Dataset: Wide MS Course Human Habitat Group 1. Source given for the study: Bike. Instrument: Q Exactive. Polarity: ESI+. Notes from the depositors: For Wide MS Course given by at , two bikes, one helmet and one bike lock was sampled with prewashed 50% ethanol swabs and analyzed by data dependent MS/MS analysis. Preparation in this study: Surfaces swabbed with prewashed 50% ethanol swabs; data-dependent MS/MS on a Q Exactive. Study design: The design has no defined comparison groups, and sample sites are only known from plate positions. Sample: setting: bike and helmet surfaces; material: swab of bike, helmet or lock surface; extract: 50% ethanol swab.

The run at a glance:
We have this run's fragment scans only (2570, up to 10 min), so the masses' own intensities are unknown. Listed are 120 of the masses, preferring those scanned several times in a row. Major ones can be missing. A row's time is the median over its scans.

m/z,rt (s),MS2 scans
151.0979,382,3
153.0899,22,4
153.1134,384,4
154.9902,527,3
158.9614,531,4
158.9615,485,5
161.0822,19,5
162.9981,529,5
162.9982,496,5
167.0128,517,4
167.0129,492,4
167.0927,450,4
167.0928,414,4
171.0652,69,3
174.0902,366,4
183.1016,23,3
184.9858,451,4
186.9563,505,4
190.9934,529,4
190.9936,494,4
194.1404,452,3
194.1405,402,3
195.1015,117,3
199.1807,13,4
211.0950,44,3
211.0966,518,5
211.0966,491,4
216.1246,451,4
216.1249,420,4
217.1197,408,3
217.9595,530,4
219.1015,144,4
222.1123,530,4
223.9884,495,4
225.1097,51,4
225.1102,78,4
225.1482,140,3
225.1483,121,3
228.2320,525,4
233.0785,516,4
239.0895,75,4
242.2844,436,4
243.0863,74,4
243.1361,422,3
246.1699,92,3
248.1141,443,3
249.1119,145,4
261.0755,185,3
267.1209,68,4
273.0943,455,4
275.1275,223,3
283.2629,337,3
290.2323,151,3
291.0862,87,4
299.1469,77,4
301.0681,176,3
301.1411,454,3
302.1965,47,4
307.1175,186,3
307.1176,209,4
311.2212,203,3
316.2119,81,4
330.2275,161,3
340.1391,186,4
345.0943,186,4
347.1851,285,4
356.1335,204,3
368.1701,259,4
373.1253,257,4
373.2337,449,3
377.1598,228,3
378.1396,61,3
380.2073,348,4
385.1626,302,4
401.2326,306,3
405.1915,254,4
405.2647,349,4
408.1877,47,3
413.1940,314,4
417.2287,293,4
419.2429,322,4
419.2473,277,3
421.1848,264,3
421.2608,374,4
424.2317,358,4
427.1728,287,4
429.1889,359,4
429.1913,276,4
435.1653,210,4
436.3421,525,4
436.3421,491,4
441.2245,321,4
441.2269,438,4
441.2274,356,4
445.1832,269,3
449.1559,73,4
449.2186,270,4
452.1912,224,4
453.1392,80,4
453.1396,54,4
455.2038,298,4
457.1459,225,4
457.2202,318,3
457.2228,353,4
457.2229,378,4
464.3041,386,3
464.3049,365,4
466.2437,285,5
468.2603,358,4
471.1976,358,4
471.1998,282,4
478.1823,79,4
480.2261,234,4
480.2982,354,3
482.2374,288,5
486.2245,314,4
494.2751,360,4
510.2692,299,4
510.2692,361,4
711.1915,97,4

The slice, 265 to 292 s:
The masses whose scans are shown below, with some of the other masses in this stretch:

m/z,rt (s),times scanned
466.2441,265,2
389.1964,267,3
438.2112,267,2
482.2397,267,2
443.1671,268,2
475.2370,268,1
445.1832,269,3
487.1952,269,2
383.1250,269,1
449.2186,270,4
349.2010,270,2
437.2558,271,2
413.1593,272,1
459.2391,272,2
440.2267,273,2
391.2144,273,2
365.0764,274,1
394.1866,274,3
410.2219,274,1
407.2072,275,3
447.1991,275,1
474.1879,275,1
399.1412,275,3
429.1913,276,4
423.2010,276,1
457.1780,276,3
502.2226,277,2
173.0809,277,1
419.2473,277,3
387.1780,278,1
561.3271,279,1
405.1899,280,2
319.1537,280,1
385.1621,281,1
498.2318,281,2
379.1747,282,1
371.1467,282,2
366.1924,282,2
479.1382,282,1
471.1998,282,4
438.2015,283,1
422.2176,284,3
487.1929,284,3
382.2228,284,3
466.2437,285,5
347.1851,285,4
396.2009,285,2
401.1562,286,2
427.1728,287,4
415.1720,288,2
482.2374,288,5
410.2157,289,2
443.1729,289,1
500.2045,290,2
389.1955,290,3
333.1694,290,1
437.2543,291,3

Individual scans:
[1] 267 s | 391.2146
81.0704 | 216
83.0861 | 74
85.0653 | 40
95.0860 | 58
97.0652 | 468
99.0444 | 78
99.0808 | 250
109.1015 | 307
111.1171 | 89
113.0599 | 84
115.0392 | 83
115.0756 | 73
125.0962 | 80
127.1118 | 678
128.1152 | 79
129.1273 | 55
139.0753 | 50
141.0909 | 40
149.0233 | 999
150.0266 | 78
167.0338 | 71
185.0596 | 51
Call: By mass alone: 129.1273 C8H17O+, 127.1118 C8H15O+, 115.0756 C6H11O2+, 115.0392 C5H7O3+, 113.0599 C6H9O2+, 111.1171 C8H15+, 109.1015 C8H13+, 99.0808 C6H11O+, 99.0444 C5H7O2+, 97.0652 C6H9O+, 95.0860 C7H11+, 83.0861 C6H11+, 81.0704 C6H9+. Tentative formulas, best first: C21H32N2O3P+, score 0.37.

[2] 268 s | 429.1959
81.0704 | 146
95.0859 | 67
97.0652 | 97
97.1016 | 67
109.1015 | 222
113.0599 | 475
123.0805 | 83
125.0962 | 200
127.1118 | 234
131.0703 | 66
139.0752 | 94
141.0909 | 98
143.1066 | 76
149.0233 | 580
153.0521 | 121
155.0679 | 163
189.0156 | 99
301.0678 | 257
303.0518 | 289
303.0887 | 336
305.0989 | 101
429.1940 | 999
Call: By mass alone: 143.1066 C8H15O2+, 141.0909 C8H13O2+, 131.0703 C6H11O3+, 127.1118 C8H15O+, 113.0599 C6H9O2+, 109.1015 C8H13+, 97.1016 C7H13+, 97.0652 C6H9O+, 95.0859 C7H11+, 81.0704 C6H9+.

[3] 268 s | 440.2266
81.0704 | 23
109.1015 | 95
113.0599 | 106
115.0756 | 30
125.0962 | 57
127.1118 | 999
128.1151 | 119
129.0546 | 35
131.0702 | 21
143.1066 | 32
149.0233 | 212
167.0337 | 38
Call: Ion C22H34NO8+, likely [M+NH4]+ of C22H30O8; structure open. This ion alone may not settle the call.
Assigned peaks:
109.1015 = C8H13+
113.0599 = C6H9O2+
127.1118 = C8H15O+

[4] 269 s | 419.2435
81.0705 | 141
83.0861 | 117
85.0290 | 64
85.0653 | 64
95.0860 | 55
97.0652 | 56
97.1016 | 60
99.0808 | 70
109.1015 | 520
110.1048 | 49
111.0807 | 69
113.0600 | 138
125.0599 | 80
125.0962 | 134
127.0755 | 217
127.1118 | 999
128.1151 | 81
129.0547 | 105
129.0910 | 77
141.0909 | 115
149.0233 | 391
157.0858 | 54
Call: Tentative composition C24H35O6+.
Assigned peaks:
81.0705 = C6H9+
83.0861 = C6H11+
85.0290 = C4H5O2+
85.0653 = C5H9O+
95.0860 = C7H11+
97.0652 = C6H9O+
97.1016 = C7H13+
99.0808 = C6H11O+
109.1015 = C8H13+
111.0807 = C7H11O+
113.0600 = C6H9O2+
125.0599 = C7H9O2+
127.0755 = C7H11O2+
127.1118 = C8H15O+
129.0547 = C6H9O3+
129.0910 = C7H13O2+
141.0909 = C8H13O2+
157.0858 = C8H13O3+

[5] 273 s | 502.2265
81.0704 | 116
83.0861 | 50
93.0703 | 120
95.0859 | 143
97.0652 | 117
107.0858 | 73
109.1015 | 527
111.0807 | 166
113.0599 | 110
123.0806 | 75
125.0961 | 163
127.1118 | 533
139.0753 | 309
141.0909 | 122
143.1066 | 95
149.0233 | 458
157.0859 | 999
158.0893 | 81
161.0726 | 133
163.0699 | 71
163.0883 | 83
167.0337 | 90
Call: By mass alone: 157.0859 C8H13O3+, 143.1066 C8H15O2+, 141.0909 C8H13O2+, 127.1118 C8H15O+, 113.0599 C6H9O2+, 111.0807 C7H11O+, 109.1015 C8H13+, 107.0858 C8H11+, 97.0652 C6H9O+, 95.0859 C7H11+, 93.0703 C7H9+, 81.0704 C6H9+.

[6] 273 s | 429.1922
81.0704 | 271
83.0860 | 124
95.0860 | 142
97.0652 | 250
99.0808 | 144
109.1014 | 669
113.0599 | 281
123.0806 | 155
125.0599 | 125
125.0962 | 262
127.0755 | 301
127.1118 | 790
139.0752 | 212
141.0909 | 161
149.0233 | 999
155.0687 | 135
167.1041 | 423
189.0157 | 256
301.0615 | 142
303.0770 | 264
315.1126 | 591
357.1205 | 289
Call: Tentative composition C24H29O7+. A better scan would help confirm this.
Assigned peaks:
81.0704 = C6H9+
83.0860 = C6H11+
95.0860 = C7H11+
97.0652 = C6H9O+
99.0808 = C6H11O+
109.1014 = C8H13+
113.0599 = C6H9O2+
125.0599 = C7H9O2+
127.0755 = C7H11O2+
127.1118 = C8H15O+
139.0752 = C8H11O2+
141.0909 = C8H13O2+

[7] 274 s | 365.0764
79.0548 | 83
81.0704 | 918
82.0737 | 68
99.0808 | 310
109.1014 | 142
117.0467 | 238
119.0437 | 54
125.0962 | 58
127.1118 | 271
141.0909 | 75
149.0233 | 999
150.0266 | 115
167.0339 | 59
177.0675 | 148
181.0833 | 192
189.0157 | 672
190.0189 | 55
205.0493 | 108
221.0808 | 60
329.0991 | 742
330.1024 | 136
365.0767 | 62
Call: Losses from the precursor: HCl to 329.0991. By mass alone: 127.1118 C8H15O+, 109.1014 C8H13+, 99.0808 C6H11O+, 81.0704 C6H9+, 79.0548 C6H7+. Tentative formulas, best first: C16H19ClNaO6+, score 0.09.

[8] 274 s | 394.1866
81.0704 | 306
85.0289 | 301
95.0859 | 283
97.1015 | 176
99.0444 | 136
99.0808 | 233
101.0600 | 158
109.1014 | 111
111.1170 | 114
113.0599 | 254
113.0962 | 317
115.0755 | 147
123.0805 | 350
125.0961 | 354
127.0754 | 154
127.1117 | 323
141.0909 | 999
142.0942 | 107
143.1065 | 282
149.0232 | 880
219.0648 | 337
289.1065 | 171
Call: Tentative composition C20H28NO7+.
Assigned peaks:
81.0704 = C6H9+
85.0289 = C4H5O2+
95.0859 = C7H11+
97.1015 = C7H13+
99.0444 = C5H7O2+
99.0808 = C6H11O+
101.0600 = C5H9O2+
109.1014 = C8H13+
111.1170 = C8H15+
113.0599 = C6H9O2+
113.0962 = C7H13O+
115.0755 = C6H11O2+
127.0754 = C7H11O2+
127.1117 = C8H15O+
141.0909 = C8H13O2+
143.1065 = C8H15O2+
219.0648 = C12H11O4+
289.1065 = C16H17O5+

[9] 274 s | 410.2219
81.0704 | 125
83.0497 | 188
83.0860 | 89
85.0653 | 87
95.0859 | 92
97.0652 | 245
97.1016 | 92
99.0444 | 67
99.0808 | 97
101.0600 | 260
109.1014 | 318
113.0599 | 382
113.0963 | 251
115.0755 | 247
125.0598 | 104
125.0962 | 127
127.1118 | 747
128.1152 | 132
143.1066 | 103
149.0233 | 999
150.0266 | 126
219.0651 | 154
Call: By mass alone: 143.1066 C8H15O2+, 127.1118 C8H15O+, 125.0598 C7H9O2+, 115.0755 C6H11O2+, 113.0963 C7H13O+, 113.0599 C6H9O2+, 109.1014 C8H13+, 101.0600 C5H9O2+, 99.0808 C6H11O+, 99.0444 C5H7O2+, 97.1016 C7H13+, 97.0652 C6H9O+, 95.0859 C7H11+, 85.0653 C5H9O+, 83.0860 C6H11+, 83.0497 C5H7O+, 81.0704 C6H9+.

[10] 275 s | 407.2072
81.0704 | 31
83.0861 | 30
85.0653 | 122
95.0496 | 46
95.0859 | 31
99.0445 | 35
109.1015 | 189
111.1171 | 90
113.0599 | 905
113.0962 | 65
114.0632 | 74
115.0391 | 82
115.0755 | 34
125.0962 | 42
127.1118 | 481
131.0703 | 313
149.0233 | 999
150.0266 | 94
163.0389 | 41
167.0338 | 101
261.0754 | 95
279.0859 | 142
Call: Tentative formulas, best first: C22H31O7+, score 0.68. If right, neutral C22H30O7, [M+H]+. If C22H31O7+: assigned product ions: 279.0859 C14H15O6+, 261.0754 C14H13O5+, 167.0338 C8H7O4+, 163.0389 C9H7O3+, 131.0703 C6H11O3+, 127.1118 C8H15O+, 115.0391 C5H7O3+, 113.0962 C7H13O+, 113.0599 C6H9O2+, 111.1171 C8H15+, 109.1015 C8H13+, 95.0496 C6H7O+, 85.0653 C5H9O+.

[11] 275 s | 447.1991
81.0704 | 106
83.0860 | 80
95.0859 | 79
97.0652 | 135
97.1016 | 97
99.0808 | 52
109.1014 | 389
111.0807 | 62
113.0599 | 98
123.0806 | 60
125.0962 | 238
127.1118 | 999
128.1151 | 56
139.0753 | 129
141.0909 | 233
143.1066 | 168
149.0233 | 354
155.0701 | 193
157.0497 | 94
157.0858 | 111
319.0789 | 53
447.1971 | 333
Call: By mass alone: 157.0858 C8H13O3+, 143.1066 C8H15O2+, 141.0909 C8H13O2+, 127.1118 C8H15O+, 113.0599 C6H9O2+, 111.0807 C7H11O+, 109.1014 C8H13+, 99.0808 C6H11O+, 97.1016 C7H13+, 97.0652 C6H9O+, 95.0859 C7H11+, 83.0860 C6H11+, 81.0704 C6H9+. Tentative formulas, best first: C22H32NaO8+, score 0.21; C24H31O8+, score 0.09.

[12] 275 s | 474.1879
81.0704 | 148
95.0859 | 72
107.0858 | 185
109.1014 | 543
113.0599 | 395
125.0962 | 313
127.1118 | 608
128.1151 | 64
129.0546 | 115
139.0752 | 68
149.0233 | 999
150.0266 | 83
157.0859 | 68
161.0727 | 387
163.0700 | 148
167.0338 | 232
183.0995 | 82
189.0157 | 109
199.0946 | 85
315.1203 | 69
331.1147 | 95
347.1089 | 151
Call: By mass alone: 157.0859 C8H13O3+, 129.0546 C6H9O3+, 127.1118 C8H15O+, 113.0599 C6H9O2+, 109.1014 C8H13+, 107.0858 C8H11+, 95.0859 C7H11+, 81.0704 C6H9+.

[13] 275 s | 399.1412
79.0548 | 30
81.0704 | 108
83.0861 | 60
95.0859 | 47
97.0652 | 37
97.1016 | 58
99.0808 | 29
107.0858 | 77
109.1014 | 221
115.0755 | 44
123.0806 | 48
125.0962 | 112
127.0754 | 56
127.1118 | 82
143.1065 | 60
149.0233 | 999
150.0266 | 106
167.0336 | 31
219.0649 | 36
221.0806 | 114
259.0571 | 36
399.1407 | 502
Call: Tentative formulas, best first: C15H28O10P+, score 0.51; C20H24NaO7+, score 0.30. If right, neutral C15H27O10P, [M+H]+. If C15H28O10P+: assigned ions: 221.0806 C12H13O4+, 143.1065 C8H15O2+, 127.1118 C8H15O+, 127.0754 C7H11O2+, 115.0755 C6H11O2+, 109.1014 C8H13+, 107.0858 C8H11+, 97.1016 C7H13+, 95.0859 C7H11+, 83.0861 C6H11+, 81.0704 C6H9+.

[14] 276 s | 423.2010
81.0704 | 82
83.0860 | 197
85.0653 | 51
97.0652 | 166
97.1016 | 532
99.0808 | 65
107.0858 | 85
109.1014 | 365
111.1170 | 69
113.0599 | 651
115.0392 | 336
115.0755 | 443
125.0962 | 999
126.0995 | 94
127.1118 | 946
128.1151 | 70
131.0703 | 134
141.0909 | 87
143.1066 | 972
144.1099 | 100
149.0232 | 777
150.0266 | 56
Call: Appears at about the same time as scan 3, and together they fit one molecule, C22H30O8, as [M+NH4]+ there and [M+H]+ here. Going by this scan only: Tentative formulas, best first: C22H31O8+, score 0.82. If C22H31O8+: fragment formulas: 143.1066 C8H15O2+, 141.0909 C8H13O2+, 131.0703 C6H11O3+, 127.1118 C8H15O+, 115.0755 C6H11O2+, 115.0392 C5H7O3+, 113.0599 C6H9O2+, 111.1170 C8H15+, 109.1014 C8H13+, 107.0858 C8H11+, 99.0808 C6H11O+, 97.1016 C7H13+, 97.0652 C6H9O+, 85.0653 C5H9O+, 83.0860 C6H11+, 81.0704 C6H9+.

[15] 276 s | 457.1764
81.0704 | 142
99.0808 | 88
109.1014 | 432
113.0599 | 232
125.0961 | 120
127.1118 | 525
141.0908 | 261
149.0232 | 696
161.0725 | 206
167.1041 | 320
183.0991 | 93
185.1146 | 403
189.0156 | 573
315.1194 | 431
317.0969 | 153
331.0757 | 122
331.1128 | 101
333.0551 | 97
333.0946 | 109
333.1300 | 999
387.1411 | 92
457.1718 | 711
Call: By mass alone: 127.1118 C8H15O+, 113.0599 C6H9O2+, 109.1014 C8H13+, 99.0808 C6H11O+, 81.0704 C6H9+.

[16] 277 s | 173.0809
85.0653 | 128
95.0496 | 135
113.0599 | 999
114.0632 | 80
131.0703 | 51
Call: The ion is C8H13O4+.
Assigned peaks:
85.0653 = C5H9O+ (C3H4O3 lost)
95.0496 = C6H7O+ (C2H6O3 lost)
113.0599 = C6H9O2+ (C2H4O2 lost)
131.0703 = C6H11O3+ (C2H2O lost)

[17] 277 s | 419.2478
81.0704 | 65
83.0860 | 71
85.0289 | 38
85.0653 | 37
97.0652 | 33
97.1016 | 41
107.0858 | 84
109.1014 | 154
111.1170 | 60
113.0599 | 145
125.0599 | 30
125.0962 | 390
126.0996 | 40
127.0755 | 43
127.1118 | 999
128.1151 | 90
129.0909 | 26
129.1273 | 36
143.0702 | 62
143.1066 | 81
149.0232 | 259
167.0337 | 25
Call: By mass alone: 143.1066 C8H15O2+, 143.0702 C7H11O3+, 127.1118 C8H15O+, 113.0599 C6H9O2+, 111.1170 C8H15+, 109.1014 C8H13+, 107.0858 C8H11+, 83.0860 C6H11+, 81.0704 C6H9+.

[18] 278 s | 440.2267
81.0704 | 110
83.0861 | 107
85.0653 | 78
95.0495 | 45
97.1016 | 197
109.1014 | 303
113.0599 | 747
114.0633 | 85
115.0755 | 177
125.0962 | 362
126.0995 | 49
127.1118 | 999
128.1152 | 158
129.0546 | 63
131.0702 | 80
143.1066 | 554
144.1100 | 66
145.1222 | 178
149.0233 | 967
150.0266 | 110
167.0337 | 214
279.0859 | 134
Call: By mass alone: 145.1222 C8H17O2+, 143.1066 C8H15O2+, 131.0702 C6H11O3+, 129.0546 C6H9O3+, 127.1118 C8H15O+, 115.0755 C6H11O2+, 113.0599 C6H9O2+, 109.1014 C8H13+, 97.1016 C7H13+, 85.0653 C5H9O+, 83.0861 C6H11+, 81.0704 C6H9+. Tentative formulas, best first: C22H34NO8+, score 0.39.

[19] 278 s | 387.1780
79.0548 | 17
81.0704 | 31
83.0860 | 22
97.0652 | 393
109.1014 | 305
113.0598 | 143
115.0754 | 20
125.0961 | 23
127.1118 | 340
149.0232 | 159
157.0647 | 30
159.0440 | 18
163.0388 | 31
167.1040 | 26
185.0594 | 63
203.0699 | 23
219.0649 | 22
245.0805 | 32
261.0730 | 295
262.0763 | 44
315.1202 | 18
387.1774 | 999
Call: Ion C20H28NaO6+, likely [M+Na]+ of C20H28O6; structure open.
Assigned peaks:
79.0548 = C6H7+
81.0704 = C6H9+
83.0860 = C6H11+
97.0652 = C6H9O+
109.1014 = C8H13+
113.0598 = C6H9O2+
115.0754 = C6H11O2+
127.1118 = C8H15O+
157.0647 = C11H9O+
159.0440 = C10H7O2+
163.0388 = C9H7O3+
167.1040 = C8H16NaO2+
185.0594 = C12H9O2+
203.0699 = C12H11O3+
219.0649 = C12H11O4+
245.0805 = C14H13O4+
261.0730 = C12H14NaO5+
315.1202 = C16H20NaO5+ (C4H8O lost)
387.1774 = precursor

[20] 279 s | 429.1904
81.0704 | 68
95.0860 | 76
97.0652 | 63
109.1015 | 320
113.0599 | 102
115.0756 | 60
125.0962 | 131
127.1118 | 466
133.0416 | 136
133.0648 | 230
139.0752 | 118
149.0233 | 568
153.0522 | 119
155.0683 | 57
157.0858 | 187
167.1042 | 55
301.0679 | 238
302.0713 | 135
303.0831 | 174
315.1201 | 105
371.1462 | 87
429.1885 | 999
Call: Tentative composition C24H29O7+. A better scan would help confirm this.
Assigned peaks:
81.0704 = C6H9+
95.0860 = C7H11+
97.0652 = C6H9O+
109.1015 = C8H13+
113.0599 = C6H9O2+
115.0756 = C6H11O2+
127.1118 = C8H15O+
133.0648 = C9H9O+
139.0752 = C8H11O2+
157.0858 = C8H13O3+
429.1885 = precursor

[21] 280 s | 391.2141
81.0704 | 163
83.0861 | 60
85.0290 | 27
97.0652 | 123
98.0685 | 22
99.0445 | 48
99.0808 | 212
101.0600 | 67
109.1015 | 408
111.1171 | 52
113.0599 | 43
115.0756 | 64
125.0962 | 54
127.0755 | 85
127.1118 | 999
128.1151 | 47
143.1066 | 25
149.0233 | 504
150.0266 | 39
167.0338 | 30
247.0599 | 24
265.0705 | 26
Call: By mass alone: 127.1118 C8H15O+, 127.0755 C7H11O2+, 115.0756 C6H11O2+, 111.1171 C8H15+, 109.1015 C8H13+, 101.0600 C5H9O2+, 99.0808 C6H11O+, 97.0652 C6H9O+, 83.0861 C6H11+, 81.0704 C6H9+. Tentative formulas, best first: C21H32N2O3P+, score 0.22.

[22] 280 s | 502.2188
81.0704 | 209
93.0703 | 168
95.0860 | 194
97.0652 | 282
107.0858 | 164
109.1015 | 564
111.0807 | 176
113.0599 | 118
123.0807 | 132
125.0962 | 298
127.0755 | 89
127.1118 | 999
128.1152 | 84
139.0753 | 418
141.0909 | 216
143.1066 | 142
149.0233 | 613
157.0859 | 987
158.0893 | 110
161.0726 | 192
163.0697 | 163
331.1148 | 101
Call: By mass alone: 157.0859 C8H13O3+, 143.1066 C8H15O2+, 141.0909 C8H13O2+, 127.1118 C8H15O+, 127.0755 C7H11O2+, 113.0599 C6H9O2+, 111.0807 C7H11O+, 109.1015 C8H13+, 107.0858 C8H11+, 97.0652 C6H9O+, 95.0860 C7H11+, 93.0703 C7H9+, 81.0704 C6H9+.

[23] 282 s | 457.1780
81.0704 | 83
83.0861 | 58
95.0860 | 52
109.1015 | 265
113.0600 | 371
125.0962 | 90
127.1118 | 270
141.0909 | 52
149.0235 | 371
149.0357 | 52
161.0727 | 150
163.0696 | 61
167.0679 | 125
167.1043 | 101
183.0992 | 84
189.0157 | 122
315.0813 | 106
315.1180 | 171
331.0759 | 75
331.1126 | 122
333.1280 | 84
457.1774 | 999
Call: By mass alone: 141.0909 C8H13O2+, 127.1118 C8H15O+, 113.0600 C6H9O2+, 109.1015 C8H13+, 95.0860 C7H11+, 83.0861 C6H11+, 81.0704 C6H9+.

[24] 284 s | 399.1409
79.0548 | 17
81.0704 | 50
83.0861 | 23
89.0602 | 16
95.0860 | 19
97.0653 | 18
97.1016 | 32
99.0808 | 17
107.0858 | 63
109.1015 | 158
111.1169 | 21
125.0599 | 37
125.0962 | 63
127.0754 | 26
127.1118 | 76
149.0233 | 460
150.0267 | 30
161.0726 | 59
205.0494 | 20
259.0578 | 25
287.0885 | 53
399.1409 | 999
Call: By mass alone: 127.1118 C8H15O+, 127.0754 C7H11O2+, 125.0599 C7H9O2+, 109.1015 C8H13+, 107.0858 C8H11+, 97.1016 C7H13+, 81.0704 C6H9+. Tentative formulas, best first: C15H28O10P+, score 0.42.

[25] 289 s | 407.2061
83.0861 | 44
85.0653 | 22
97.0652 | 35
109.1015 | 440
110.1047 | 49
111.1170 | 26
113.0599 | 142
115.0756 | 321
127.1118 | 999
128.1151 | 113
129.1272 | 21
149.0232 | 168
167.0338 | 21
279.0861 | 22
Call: Tentative composition C22H31O7+.
Assigned peaks:
83.0861 = C6H11+
109.1015 = C8H13+
113.0599 = C6H9O2+
115.0756 = C6H11O2+
127.1118 = C8H15O+

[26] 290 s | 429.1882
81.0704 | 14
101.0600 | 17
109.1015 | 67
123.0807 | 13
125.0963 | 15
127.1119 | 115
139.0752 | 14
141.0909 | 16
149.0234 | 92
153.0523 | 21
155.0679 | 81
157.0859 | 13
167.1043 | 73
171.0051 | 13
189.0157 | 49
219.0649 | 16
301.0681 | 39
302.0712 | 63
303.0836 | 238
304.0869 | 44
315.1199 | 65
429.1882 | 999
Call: Tentative composition C22H30NaO7+. This ion alone may not settle the call.
Assigned peaks:
81.0704 = C6H9+
101.0600 = C5H9O2+
109.1015 = C8H13+
127.1119 = C8H15O+
139.0752 = C8H11O2+
141.0909 = C8H13O2+
153.0523 = C6H10NaO3+
155.0679 = C6H12NaO3+
157.0859 = C8H13O3+
167.1043 = C8H16NaO2+
189.0157 = C8H6NaO4+
219.0649 = C12H11O4+
301.0681 = C14H14NaO6+
303.0836 = C14H16NaO6+
315.1199 = C16H20NaO5+
429.1882 = precursor

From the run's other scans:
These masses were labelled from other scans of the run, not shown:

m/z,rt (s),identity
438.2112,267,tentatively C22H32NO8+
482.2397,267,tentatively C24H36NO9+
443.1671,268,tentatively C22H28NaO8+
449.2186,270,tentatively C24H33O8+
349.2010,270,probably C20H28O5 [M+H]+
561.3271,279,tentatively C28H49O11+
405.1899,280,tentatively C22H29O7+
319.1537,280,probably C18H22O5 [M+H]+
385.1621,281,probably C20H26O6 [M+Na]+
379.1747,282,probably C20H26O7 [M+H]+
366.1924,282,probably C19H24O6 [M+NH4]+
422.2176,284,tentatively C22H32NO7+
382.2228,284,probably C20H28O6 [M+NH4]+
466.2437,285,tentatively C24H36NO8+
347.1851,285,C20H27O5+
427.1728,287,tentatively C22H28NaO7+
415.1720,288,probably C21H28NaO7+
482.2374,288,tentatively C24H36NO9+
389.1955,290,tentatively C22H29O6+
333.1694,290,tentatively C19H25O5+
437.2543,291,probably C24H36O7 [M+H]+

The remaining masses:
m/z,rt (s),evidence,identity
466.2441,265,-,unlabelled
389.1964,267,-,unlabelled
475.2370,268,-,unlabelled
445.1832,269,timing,probably [M+Na]+ of the molecule that gives 440.2267 (C22H30O8)
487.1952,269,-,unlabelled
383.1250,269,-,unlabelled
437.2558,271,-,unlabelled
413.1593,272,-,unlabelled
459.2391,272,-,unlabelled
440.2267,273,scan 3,probably C22H30O8 [M+NH4]+
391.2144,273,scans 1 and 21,unlabelled
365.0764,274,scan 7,unlabelled
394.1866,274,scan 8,tentatively C20H28NO7+
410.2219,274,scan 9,unlabelled
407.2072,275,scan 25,tentatively C22H31O7+
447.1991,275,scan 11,unlabelled
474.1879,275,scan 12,unlabelled
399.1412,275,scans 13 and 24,unlabelled
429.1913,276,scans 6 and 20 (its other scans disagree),tentatively C24H29O7+
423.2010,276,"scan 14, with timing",probably [M+H]+ of the molecule that gives 440.2267 (C22H30O8)
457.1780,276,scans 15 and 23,unlabelled
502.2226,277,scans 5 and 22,unlabelled
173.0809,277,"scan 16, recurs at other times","C8H13O4+ (perhaps background, or a peak's tail)"
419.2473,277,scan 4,tentatively C24H35O6+
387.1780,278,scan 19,probably C20H28O6 [M+Na]+
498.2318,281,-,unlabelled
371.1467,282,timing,probably [M+Na]+ of the molecule that gives 366.1924 (C19H24O6)
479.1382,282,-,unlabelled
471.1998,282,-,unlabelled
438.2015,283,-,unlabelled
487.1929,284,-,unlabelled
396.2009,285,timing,probably [M+NH4]+ of the molecule that gives 379.1747 (C20H26O7)
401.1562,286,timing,probably [M+Na]+ of the molecule that gives 379.1747 (C20H26O7)
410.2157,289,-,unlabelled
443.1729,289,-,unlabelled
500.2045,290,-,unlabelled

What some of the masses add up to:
- At 273 s, 3 masses probably come from one molecule, C22H30O8: 440.2267 [M+NH4]+, 423.2010 [M+H]+ and 445.1832 [M+Na]+.
- At 282 s, 3 masses probably come from one molecule, C20H26O7: 379.1747 [M+H]+, 401.1562 [M+Na]+ and 396.2009 [M+NH4]+.
- At 282 s, 2 masses probably come from one molecule, C19H24O6: 366.1924 [M+NH4]+ and 371.1467 [M+Na]+.